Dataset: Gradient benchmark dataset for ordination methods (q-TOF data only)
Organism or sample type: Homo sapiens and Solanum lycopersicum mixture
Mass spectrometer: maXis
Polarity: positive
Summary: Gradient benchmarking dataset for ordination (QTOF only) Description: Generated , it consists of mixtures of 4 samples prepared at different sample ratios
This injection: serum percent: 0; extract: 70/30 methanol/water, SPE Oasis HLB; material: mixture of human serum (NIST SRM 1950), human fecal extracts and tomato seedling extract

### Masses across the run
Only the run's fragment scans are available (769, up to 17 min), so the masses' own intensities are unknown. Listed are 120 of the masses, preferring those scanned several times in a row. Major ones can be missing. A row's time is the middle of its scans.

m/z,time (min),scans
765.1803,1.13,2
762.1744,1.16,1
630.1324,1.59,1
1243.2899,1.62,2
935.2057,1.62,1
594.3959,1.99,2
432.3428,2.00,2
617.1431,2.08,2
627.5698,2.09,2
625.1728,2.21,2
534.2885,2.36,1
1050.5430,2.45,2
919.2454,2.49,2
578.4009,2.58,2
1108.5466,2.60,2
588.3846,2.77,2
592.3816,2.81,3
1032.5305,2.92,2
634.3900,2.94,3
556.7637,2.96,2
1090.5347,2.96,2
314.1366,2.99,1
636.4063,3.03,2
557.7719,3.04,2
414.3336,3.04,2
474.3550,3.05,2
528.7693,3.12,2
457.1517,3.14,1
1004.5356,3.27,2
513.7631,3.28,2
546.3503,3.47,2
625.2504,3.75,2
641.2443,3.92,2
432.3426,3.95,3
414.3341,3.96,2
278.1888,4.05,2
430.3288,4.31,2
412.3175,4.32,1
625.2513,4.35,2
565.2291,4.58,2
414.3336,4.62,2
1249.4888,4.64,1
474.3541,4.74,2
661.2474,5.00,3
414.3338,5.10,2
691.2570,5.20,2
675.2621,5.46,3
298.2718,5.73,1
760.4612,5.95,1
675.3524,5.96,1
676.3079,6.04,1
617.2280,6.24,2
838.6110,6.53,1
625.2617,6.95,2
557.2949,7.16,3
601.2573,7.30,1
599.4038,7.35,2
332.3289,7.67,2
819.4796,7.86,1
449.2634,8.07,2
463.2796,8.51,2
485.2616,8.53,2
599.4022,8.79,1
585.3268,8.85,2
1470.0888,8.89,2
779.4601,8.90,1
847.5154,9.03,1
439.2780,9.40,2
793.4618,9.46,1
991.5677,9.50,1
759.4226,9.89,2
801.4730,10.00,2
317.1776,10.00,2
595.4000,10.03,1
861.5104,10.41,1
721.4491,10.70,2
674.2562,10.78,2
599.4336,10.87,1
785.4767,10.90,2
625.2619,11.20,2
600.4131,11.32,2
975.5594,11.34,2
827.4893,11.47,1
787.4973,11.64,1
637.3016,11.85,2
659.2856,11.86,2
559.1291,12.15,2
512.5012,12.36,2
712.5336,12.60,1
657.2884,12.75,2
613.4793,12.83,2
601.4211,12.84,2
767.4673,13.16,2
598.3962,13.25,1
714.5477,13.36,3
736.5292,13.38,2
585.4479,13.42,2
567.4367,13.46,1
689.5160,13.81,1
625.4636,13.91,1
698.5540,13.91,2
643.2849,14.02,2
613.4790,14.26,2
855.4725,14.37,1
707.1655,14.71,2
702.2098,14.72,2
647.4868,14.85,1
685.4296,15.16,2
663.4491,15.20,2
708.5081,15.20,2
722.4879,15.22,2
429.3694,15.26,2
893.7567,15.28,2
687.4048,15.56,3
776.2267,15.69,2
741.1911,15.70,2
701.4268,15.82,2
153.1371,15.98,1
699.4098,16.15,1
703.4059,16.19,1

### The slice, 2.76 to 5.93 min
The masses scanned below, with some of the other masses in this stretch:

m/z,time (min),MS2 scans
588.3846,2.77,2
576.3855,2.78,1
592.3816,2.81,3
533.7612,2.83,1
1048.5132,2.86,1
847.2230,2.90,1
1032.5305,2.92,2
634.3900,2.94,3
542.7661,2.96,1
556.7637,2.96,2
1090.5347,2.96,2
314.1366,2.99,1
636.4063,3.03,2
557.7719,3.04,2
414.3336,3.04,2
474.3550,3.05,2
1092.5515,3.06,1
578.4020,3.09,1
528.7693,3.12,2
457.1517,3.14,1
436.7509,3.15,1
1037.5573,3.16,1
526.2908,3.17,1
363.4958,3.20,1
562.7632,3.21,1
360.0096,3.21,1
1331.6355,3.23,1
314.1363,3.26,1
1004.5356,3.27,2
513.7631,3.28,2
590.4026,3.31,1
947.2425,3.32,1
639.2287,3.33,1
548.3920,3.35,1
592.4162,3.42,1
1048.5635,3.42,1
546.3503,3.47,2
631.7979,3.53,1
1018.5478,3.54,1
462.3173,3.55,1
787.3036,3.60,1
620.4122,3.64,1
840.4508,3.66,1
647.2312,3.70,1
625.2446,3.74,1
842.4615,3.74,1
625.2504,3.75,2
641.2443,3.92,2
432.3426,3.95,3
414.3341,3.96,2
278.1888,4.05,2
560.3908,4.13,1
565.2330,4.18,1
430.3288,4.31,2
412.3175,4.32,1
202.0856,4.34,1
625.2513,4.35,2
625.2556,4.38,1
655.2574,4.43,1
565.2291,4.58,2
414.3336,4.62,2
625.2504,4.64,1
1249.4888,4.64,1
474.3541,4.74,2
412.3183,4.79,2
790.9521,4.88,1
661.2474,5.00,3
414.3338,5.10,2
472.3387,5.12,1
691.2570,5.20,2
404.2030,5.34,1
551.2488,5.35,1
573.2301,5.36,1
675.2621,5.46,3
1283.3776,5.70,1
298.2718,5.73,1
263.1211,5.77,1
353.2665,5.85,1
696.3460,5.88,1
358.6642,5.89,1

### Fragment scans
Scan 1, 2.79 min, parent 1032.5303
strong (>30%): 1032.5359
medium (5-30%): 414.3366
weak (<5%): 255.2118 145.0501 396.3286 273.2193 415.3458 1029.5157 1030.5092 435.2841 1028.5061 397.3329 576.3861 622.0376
Best ion formula, uncertain: C50H82NO21+. Confidence 0.89.
Fragment ions:
1032.5359 = C50H82NO21+ (precursor)
576.3861 = C33H54NO7+
415.3458 = C27H45NO2+•
414.3366 = C27H44NO2+
273.2193 = C19H29O+
255.2118 = C19H27+
145.0501 = C6H9O4+

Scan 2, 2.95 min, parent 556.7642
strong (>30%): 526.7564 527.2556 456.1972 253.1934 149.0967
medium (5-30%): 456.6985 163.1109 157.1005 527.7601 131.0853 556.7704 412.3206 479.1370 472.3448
Mass differences fit CH2O to 526.7564. Low-mass fragments fit 157.1005 C12H13+, 149.0967 C10H13O+, 131.0853 C10H11+.

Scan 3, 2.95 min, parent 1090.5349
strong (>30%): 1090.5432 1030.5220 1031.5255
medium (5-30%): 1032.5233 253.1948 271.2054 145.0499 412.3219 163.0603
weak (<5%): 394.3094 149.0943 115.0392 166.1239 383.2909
C52H84NO23+; most likely C52H83NO23 as [M+H]+. No structure assigned. Confidence 0.82.
Structure candidates for C52H83NO23 [M+H]+, most likely first:
CC(=O)OC1CC(C)CNC12OC1CC3C4CC=C5CC(OC6OC(CO)C(OC7OC(CO)C(O)C(OC8OCC(O)C(O)C8O)C7OC7OC(CO)C(O)C(O)C7O)C(O)C6O)CCC5(C)C4CCC3(C)C1C2C (in silico) 0.20
none of these 0.80
Fragment ions:
1090.5432 = C52H84NO23+ (precursor)
1031.5255 = C50H81NO21+•
1030.5220 = C50H80NO21+ (C2H4O2 lost)
412.3219 = C27H42NO2+
394.3094 = C27H40NO+
383.2909 = C26H39O2+
271.2054 = C19H27O+
253.1948 = C19H25+
163.0603 = C6H11O5+
145.0499 = C6H9O4+
115.0392 = C5H7O3+

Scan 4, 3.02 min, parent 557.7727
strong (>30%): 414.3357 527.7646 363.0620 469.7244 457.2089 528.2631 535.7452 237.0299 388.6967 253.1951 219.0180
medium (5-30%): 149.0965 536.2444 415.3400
Mass differences fit CH2O to 527.7646. Low-mass fragments fit 149.0965 C10H13O+.

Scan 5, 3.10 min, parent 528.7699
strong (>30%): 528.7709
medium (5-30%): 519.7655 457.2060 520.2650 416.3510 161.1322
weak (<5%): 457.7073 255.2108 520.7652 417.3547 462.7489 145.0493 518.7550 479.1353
Low-mass fragments fit 161.1322 C12H17+.

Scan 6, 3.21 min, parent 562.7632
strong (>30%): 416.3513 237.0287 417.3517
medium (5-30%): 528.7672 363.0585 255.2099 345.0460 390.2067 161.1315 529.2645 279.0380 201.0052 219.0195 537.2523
Low-mass fragments fit 161.1315 C12H17+.

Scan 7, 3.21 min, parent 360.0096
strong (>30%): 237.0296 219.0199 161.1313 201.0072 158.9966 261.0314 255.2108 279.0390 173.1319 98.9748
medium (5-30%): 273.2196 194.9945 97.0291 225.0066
Reads as metal adduct ion. Confidence 0.51.

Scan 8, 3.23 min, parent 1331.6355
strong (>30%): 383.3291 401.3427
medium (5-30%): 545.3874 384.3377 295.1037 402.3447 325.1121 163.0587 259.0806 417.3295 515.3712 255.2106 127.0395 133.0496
Low-mass fragments fit 127.0395 C6H7O3+.

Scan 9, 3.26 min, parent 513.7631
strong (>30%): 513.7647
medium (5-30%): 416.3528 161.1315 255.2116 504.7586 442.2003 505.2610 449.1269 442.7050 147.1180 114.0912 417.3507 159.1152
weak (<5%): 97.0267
No annotation.

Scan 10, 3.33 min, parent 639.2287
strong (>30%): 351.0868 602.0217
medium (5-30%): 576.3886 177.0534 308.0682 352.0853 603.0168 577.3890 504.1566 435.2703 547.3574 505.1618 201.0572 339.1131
Best ion formula, uncertain: C36H35N2O9+. Confidence 0.63.
Structure candidates for C36H34N2O9 [M+H]+, most likely first:
Tribulusamide B, COc1cc(C2Oc3c(OC)cc(C=CC(=O)NCCc4ccc(O)cc4)cc3C2C(=O)NCC(=O)c2ccc(O)cc2)ccc1O 0.38
none of these 0.62
Fragment ions:
504.1566 = C35H22NO3+
351.0868 = C20H15O6+
339.1131 = C22H15N2O2+
177.0534 = C10H9O3+

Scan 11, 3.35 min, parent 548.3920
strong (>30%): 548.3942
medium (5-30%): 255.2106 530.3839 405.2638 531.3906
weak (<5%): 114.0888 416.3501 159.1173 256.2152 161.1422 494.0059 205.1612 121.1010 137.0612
C32H54NO6+; most likely C32H53NO6 as [M+H]+. No structure assigned. Confidence 0.91. Class: Steroids and steroid derivatives.
Structure candidates for C32H53NO6 [M+H]+, most likely first:
CC1CCC2(NC1)OC1CC3C4CCC5CC(OC6OCC(O)C(O)C6O)CCC5(C)C4CCC3(C)C1C2C (in silico) 0.19
none of these 0.81
Fragment ions:
548.3942 = C32H54NO6+ (precursor)
531.3906 = C32H53NO5+•
530.3839 = C32H52NO5+ (H2O lost)
416.3501 = C27H46NO2+
405.2638 = C24H37O5+
255.2106 = C19H27+
159.1173 = C12H15+
121.1010 = C9H13+

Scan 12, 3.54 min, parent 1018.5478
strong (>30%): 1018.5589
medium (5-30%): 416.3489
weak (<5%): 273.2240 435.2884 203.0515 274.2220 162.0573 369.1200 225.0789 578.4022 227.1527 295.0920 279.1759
Best ion formula, uncertain: C50H84NO20+. A better scan would help confirm this. Confidence 0.88.
Structure candidates for C50H83NO20 [M+H]+, most likely first:
CC1CCC2(NC1)OC1CC3C4CCC5CC(OC6OC(CO)C(OC7OC(CO)C(O)C(OC8OCC(O)C(O)C8O)C7OC7CC(O)C(O)C(CO)O7)C(O)C6O)CCC5(C)C4CCC3(C)C1C2C 0.20
none of these 0.80
Fragment ions:
1018.5589 = C50H84NO20+ (precursor)
578.4022 = C33H56NO7+
435.2884 = C29H39O3+
369.1200 = C20H19NO6+•
225.0789 = C14H11NO2+•

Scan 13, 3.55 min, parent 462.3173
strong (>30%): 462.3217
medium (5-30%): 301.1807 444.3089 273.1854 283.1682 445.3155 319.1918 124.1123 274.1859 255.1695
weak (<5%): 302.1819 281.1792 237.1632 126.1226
Composition C27H44NO5+; not identified further. Confidence 0.95.
Fragment ions:
462.3217 = C27H44NO5+ (precursor)
445.3155 = C27H43NO4+•
444.3089 = C27H42NO4+ (H2O lost)
319.1918 = C19H27O4+
301.1807 = C19H25O3+
273.1854 = C18H25O2+
237.1632 = C18H21+
124.1123 = C8H14N+

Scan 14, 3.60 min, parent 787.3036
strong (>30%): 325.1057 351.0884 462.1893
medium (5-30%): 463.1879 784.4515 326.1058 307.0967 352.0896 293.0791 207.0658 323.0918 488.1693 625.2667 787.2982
C42H47N2O13+; most likely C42H46N2O13 as [M+H]+. No structure assigned. Confidence 0.95. Class: 2-arylbenzofuran flavonoids.
Fragment ions:
787.2982 = C42H47N2O13+ (precursor)
488.1693 = C28H26NO7+
462.1893 = C27H28NO6+
326.1058 = C11H20NO10+
325.1057 = C19H17O5+
293.0791 = C18H13O4+
207.0658 = C11H11O4+

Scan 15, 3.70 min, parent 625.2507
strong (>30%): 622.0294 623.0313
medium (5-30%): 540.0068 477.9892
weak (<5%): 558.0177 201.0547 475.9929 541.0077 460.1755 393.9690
Best ion formula, uncertain: C36H37N2O8+. Much of the strong signal is not assigned to this ion.

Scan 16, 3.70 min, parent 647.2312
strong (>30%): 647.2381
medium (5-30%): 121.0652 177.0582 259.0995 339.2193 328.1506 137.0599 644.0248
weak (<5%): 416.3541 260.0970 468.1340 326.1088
Likely Grossamide or its isomer, COc1cc(C2Oc3c(OC)cc(C=CC(=O)NCCc4ccc(O)cc4)cc3C2C(=O)NCCc2ccc(O)cc2)ccc1O or a close isomer (C36H36N2O8, [M+Na]+). Another ion of the same compound would help confirm this. Confidence 0.73.
Fragment ions:
647.2381 = C36H36N2NaO8+ (precursor)
339.2193 = C22H29NO2+•
328.1506 = C17H23NNaO4+
259.0995 = C18H13NO+•
137.0599 = C8H9O2+
121.0652 = C8H9O+

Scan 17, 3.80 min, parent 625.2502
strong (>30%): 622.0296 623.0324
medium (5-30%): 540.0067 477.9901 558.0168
Elutes with scan 16, and the two masses fit one molecule, C36H36N2O8, as [M+Na]+ there and [M+H]+ here. That would make the ion C36H37N2O8+.

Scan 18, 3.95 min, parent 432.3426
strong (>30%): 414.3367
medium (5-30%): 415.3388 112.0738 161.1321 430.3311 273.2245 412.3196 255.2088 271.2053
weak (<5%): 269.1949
Tentatively CC1CNC2C(C)C3C(CC4C5CCC6CC(O)CCC6(C)C5CCC43C)OC2(O)C1 or a related isomer (C27H45NO3, [M+H]+). Confidence 0.51. Class: Steroids and steroid derivatives.
Structure candidates for C27H45NO3 [M+H]+, most likely first:
CC1CNC2C(C)C3C(CC4C5CCC6CC(O)CCC6(C)C5CCC43C)OC2(O)C1 0.23
CC1CNC2(CC1O)OC1CC3C4CCC5CC(O)CCC5(C)C4CCC3(C)C1C2C 0.06
Peimine, CC1CCC2N(C1)CC1C3CC4C(CC(O)C5CC(O)CCC54C)C3CCC1C2(C)O 0.03
none of these 0.68
Fragment ions:
414.3367 = C27H44NO2+ (H2O lost)
271.2053 = C19H27O+
255.2088 = C19H27+
161.1321 = C12H17+

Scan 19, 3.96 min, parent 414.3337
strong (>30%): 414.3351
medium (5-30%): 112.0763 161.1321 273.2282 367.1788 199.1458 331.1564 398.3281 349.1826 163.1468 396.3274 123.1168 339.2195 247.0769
Composition C27H44NO2+; not identified further.

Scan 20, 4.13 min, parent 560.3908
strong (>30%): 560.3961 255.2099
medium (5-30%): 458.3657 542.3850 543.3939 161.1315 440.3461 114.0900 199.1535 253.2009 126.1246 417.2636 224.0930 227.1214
Best ion formula, uncertain: C33H54NO6+. Confidence 0.61.
Structure candidates for C33H53NO6 [M+H]+, most likely first:
CC1CCC2(NC1)OC1CC3C4CC=C5CC(OC6OC(C)C(O)C(O)C6O)CCC5(C)C4CCC3(C)C1C2C 0.10
none of these 0.90
Fragment ions:
560.3961 = C33H54NO6+ (precursor)
543.3939 = C33H53NO5+•
542.3850 = C33H52NO5+ (H2O lost)
417.2636 = C25H37O5+
255.2099 = C19H27+
161.1315 = C12H17+
114.0900 = C6H12NO+

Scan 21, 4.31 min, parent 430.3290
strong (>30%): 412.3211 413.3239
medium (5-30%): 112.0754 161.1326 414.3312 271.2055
C27H44NO3+; most likely C27H43NO3 as [M+H]+. No structure assigned. Confidence 0.98. Class: Steroids and steroid derivatives.
Structure candidates for C27H43NO3 [M+H]+, most likely first:
CC1CNC2C(C)C3C(CC4C5CCC6CC(=O)CCC6(C)C5CCC43C)OC2(O)C1 (in silico) 0.10
CC1CNC2C(C)C3CCC4C5CCC6CC(O)CCC6(C)C5CC4(C)C3OC23OC13 0.04
CC1CNC2(OC3CC4C5CCC6CC(=O)CCC6(C)C5CCC4(C)C3C2C)C(O)C1 (in silico) 0.03
none of these 0.83
Fragment ions:
412.3211 = C27H42NO2+ (H2O lost)
271.2055 = C19H27O+
161.1326 = C12H17+
112.0754 = C6H10NO+

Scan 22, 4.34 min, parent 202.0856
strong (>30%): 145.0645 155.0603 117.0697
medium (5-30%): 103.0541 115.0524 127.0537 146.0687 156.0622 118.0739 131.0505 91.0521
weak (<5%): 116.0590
Composition C12H12NO2+; not identified further. Confidence 1.00. Class: Naphthalenes.
Fragment ions:
145.0645 = C10H9O+ (C2H3NO lost)
127.0537 = C10H7+ (C2H5NO2 lost)
117.0697 = C9H9+ (C3H3NO2 lost)
103.0541 = C8H7+ (C4H5NO2 lost)

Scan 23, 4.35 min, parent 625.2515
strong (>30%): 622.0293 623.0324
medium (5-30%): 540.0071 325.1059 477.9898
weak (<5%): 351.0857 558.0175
Best ion formula, uncertain: C36H37N2O8+. Much of the strong signal is not assigned to this ion.

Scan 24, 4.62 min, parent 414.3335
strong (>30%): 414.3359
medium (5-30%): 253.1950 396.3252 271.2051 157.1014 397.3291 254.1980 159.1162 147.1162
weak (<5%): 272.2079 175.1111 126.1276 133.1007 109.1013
C27H43NO2, seen as [M+H]+. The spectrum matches Solasodine, CC1CCC2(NC1)OC1CC3C4CC=C5CC(O)CCC5(C)C4CCC3(C)C1C2C (MSI level 2). Class: Steroids and steroid derivatives.
Fragment ions:
414.3359 = C27H44NO2+ (precursor)
396.3252 = C27H42NO+ (H2O lost)
271.2051 = C19H27O+
253.1950 = C19H25+
175.1111 = C12H15O+
159.1162 = C12H15+
157.1014 = C12H13+
147.1162 = C11H15+
133.1007 = C10H13+
126.1276 = C8H16N+
109.1013 = C8H13+

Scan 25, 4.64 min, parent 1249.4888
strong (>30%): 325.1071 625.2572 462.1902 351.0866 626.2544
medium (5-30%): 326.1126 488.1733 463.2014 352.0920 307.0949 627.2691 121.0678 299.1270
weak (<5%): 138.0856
Likely Grossamide or its isomer, COc1cc(C2Oc3c(OC)cc(C=CC(=O)NCCc4ccc(O)cc4)cc3C2C(=O)NCCc2ccc(O)cc2)ccc1O or a close isomer (C36H36N2O8, [2M+H]+). Another ion of the same compound would help confirm this. Confidence 0.80.

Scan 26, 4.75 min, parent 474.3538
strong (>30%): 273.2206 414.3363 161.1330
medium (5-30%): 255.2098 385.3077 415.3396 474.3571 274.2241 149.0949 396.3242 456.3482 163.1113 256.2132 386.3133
Composition C29H48NO4+; not identified further. Confidence 0.99. Class: Steroids and steroid derivatives.
Fragment ions:
474.3571 = C29H48NO4+ (precursor)
456.3482 = C29H46NO3+ (H2O lost)
414.3363 = C27H44NO2+ (C2H4O2 lost)
396.3242 = C27H42NO+ (C2H6O3 lost)
385.3077 = C26H41O2+ (C3H7NO2 lost)
273.2206 = C19H29O+
255.2098 = C19H27+
163.1113 = C11H15O+
161.1330 = C12H17+
149.0949 = C10H13O+

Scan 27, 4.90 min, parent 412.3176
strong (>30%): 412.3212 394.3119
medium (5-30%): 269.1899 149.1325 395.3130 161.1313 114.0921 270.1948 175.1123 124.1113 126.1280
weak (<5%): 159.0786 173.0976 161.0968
Composition C27H42NO2+; not identified further. Confidence 1.00.
Fragment ions:
412.3212 = C27H42NO2+ (precursor)
394.3119 = C27H40NO+ (H2O lost)
269.1899 = C19H25O+
175.1123 = C12H15O+
161.1313 = C12H17+
161.0968 = C11H13O+
149.1325 = C11H17+
126.1280 = C8H16N+
124.1113 = C8H14N+
114.0921 = C6H12NO+

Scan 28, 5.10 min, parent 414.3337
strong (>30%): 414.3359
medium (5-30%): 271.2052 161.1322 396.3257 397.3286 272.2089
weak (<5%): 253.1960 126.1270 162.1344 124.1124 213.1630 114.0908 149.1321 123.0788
Composition C27H44NO2+; not identified further. Confidence 1.00. Class: Steroids and steroid derivatives. Possibly formed in the source.
Fragment ions:
414.3359 = C27H44NO2+ (precursor)
396.3257 = C27H42NO+ (H2O lost)
271.2052 = C19H27O+
253.1960 = C19H25+
213.1630 = C16H21+
161.1322 = C12H17+
149.1321 = C11H17+
126.1270 = C8H16N+
124.1124 = C8H14N+
114.0908 = C6H12NO+

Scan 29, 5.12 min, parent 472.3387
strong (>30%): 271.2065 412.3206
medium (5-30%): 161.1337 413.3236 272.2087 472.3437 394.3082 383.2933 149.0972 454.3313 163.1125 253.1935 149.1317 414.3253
Composition C29H46NO4+; not identified further. Confidence 0.99. Class: Steroids and steroid derivatives.
Fragment ions:
472.3437 = C29H46NO4+ (precursor)
454.3313 = C29H44NO3+ (H2O lost)
412.3206 = C27H42NO2+ (C2H4O2 lost)
394.3082 = C27H40NO+ (C2H6O3 lost)
383.2933 = C26H39O2+ (C3H7NO2 lost)
271.2065 = C19H27O+
253.1935 = C19H25+
163.1125 = C11H15O+
149.1317 = C11H17+

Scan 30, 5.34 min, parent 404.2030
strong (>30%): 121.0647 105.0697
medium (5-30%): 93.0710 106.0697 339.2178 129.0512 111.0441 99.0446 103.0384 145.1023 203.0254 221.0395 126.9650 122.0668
C22H30NO6+; most likely C22H26O6 as [M+NH4]+. No structure assigned. Confidence 0.95.
Structure candidates for C22H26O6 [M+NH4]+, most likely first:
Cc1ccc(C2OC3COC(c4ccc(C)cc4)OC3C(C(O)CO)O2)cc1 0.35
Cc1ccc(C2OCC(C(O)C(O)C3COC(c4ccc(C)cc4)O3)O2)cc1 0.08
Cc1ccccc1C1OC2COC(c3ccccc3C)OC2C(C(O)CO)O1 0.05
Cc1ccc(C2OCC(C3OC(c4ccc(C)cc4)OC3C(O)CO)O2)cc1 0.05
none of these 0.47
Fragment ions:
121.0647 = C8H9O+
111.0441 = C6H7O2+
105.0697 = C8H9+
103.0384 = C4H7O3+
99.0446 = C5H7O2+

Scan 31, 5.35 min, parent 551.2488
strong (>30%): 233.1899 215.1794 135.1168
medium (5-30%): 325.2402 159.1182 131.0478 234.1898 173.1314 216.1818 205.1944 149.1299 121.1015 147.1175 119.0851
Tentatively the lipid SQMG 16:3 (C25H42O11S, [M+H]+). Confidence 0.85.
Fragment ions:
233.1899 = C16H25O+
215.1794 = C16H23+
205.1944 = C15H25+
173.1314 = C13H17+
147.1175 = C11H15+
135.1168 = C10H15+
131.0478 = C9H7O+
121.1015 = C9H13+
119.0851 = C9H11+

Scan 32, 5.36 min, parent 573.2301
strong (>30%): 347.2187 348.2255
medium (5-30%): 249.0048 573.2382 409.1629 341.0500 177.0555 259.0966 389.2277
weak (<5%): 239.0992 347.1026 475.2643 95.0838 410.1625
Elutes with scan 31, and together they fit one molecule, C25H42O11S, as [M+H]+ there and [M+Na]+ here. Tentatively the lipid SQMG 16:3 (C25H42O11S, [M+Na]+). Another ion of the same compound would help confirm this. Confidence 0.78.
Fragment ions:
573.2382 = C25H42NaO11S+ (precursor)
475.2643 = C25H40NaO7+ (H2O4S lost)
389.2277 = C21H34NaO5+
341.0500 = C9H18NaO10S+
177.0555 = C10H9O3+

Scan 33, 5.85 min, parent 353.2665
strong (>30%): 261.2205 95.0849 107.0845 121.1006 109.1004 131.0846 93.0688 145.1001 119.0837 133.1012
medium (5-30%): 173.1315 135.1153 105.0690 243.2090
Composition C21H37O4+; not identified further. Confidence 1.00.
Fragment ions:
261.2205 = C18H29O+ (C3H8O3 lost)
243.2090 = C18H27+
173.1315 = C13H17+
145.1001 = C11H13+
135.1153 = C10H15+
133.1012 = C10H13+
131.0846 = C10H11+
121.1006 = C9H13+
109.1004 = C8H13+
107.0845 = C8H11+
105.0690 = C8H9+
95.0849 = C7H11+
93.0688 = C7H9+

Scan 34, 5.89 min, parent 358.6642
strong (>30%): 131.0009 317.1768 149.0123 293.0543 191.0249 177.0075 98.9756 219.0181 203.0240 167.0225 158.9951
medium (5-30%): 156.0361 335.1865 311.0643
No confident match or formula.

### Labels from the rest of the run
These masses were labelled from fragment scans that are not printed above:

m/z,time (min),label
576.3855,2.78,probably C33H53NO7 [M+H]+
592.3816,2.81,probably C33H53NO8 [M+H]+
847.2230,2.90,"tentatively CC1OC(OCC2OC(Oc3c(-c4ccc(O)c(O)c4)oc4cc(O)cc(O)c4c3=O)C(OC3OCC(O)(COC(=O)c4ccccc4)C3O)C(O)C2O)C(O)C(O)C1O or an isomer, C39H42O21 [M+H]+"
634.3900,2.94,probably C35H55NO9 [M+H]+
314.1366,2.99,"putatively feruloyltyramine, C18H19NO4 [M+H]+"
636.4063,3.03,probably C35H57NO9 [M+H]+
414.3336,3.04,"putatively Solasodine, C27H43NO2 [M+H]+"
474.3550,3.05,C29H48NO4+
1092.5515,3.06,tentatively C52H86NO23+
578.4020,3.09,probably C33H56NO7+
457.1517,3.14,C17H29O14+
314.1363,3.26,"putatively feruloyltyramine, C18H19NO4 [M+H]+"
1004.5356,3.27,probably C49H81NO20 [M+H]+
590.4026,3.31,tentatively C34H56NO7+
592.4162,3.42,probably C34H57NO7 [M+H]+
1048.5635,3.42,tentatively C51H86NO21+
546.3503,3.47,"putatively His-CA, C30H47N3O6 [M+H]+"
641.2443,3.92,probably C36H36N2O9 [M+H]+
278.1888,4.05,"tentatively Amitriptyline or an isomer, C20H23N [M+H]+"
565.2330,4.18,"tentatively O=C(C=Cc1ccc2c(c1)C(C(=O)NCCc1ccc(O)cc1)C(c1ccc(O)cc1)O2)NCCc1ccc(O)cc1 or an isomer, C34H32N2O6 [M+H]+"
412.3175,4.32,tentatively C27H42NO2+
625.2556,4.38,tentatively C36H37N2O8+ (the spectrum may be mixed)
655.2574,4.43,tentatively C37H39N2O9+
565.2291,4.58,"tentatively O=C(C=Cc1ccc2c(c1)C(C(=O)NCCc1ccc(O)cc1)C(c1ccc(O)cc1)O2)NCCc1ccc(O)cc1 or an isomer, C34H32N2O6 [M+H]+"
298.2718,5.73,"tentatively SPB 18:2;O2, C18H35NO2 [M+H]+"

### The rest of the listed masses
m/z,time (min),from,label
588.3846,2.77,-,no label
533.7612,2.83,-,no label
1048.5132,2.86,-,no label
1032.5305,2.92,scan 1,tentatively C50H82NO21+
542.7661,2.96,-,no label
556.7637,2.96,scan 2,no label
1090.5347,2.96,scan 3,probably C52H83NO23 [M+H]+
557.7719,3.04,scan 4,no label
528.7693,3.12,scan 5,no label
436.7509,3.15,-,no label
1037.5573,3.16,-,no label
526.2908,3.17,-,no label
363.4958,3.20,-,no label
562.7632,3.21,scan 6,no label
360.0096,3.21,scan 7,probably a metal adduct ion
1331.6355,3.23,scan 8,no label
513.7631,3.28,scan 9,no label
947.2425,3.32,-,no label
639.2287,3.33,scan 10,tentatively C36H35N2O9+
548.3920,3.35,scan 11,probably C32H53NO6 [M+H]+
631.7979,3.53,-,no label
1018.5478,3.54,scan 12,tentatively C50H84NO20+
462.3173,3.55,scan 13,C27H44NO5+
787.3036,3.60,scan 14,probably C42H46N2O13 [M+H]+
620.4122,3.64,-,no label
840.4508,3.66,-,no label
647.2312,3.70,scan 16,"likely Grossamide or its isomer, C36H36N2O8 [M+Na]+"
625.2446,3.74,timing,probably [M+H]+ of the molecule that gives 647.2312 (likely Grossamide or its isomer)
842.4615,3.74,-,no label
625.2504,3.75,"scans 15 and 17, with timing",probably [M+H]+ of the molecule that gives 647.2312 (likely Grossamide or its isomer)
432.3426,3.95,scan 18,"tentatively CC1CNC2C(C)C3C(CC4C5CCC6CC(O)CCC6(C)C5CCC43C)OC2(O)C1 or an isomer, C27H45NO3 [M+H]+"
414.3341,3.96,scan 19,probably C27H44NO2+
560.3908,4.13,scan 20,tentatively C33H54NO6+
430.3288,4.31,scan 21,probably C27H43NO3 [M+H]+
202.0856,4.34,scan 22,C12H12NO2+
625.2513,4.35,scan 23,tentatively C36H37N2O8+ (the spectrum may be mixed)
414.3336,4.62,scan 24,"putatively Solasodine, C27H43NO2 [M+H]+"
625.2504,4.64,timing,probably [M+H]+ of the molecule that gives 1249.4888 (likely Grossamide or its isomer)
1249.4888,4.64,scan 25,"likely Grossamide or its isomer, C36H36N2O8 [2M+H]+"
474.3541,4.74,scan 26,C29H48NO4+
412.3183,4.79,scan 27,C27H42NO2+
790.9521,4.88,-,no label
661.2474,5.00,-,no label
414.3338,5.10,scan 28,C27H44NO2+
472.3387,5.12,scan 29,C29H46NO4+
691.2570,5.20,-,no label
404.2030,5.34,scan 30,probably C22H26O6 [M+NH4]+
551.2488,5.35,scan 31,"tentatively SQMG 16:3, C25H42O11S [M+H]+"
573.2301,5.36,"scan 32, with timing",probably [M+Na]+ of the molecule that gives 551.2488 (tentatively SQMG 16:3)
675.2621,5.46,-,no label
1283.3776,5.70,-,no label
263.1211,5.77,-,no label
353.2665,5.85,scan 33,C21H37O4+
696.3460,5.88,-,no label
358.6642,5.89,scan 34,no label

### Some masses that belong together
- At 3.70 min, 3 masses probably come from one molecule, likely Grossamide or its isomer (C36H36N2O8): 647.2312 [M+Na]+, 625.2446 [M+H]+ and 625.2504 [M+H]+.
- At 4.64 min, 2 masses probably come from one molecule, likely Grossamide or its isomer (C36H36N2O8): 1249.4888 [2M+H]+ and 625.2504 [M+H]+.
- At 5.35 min, 2 masses probably come from one molecule, tentatively SQMG 16:3 (C25H42O11S): 551.2488 [M+H]+ and 573.2301 [M+Na]+.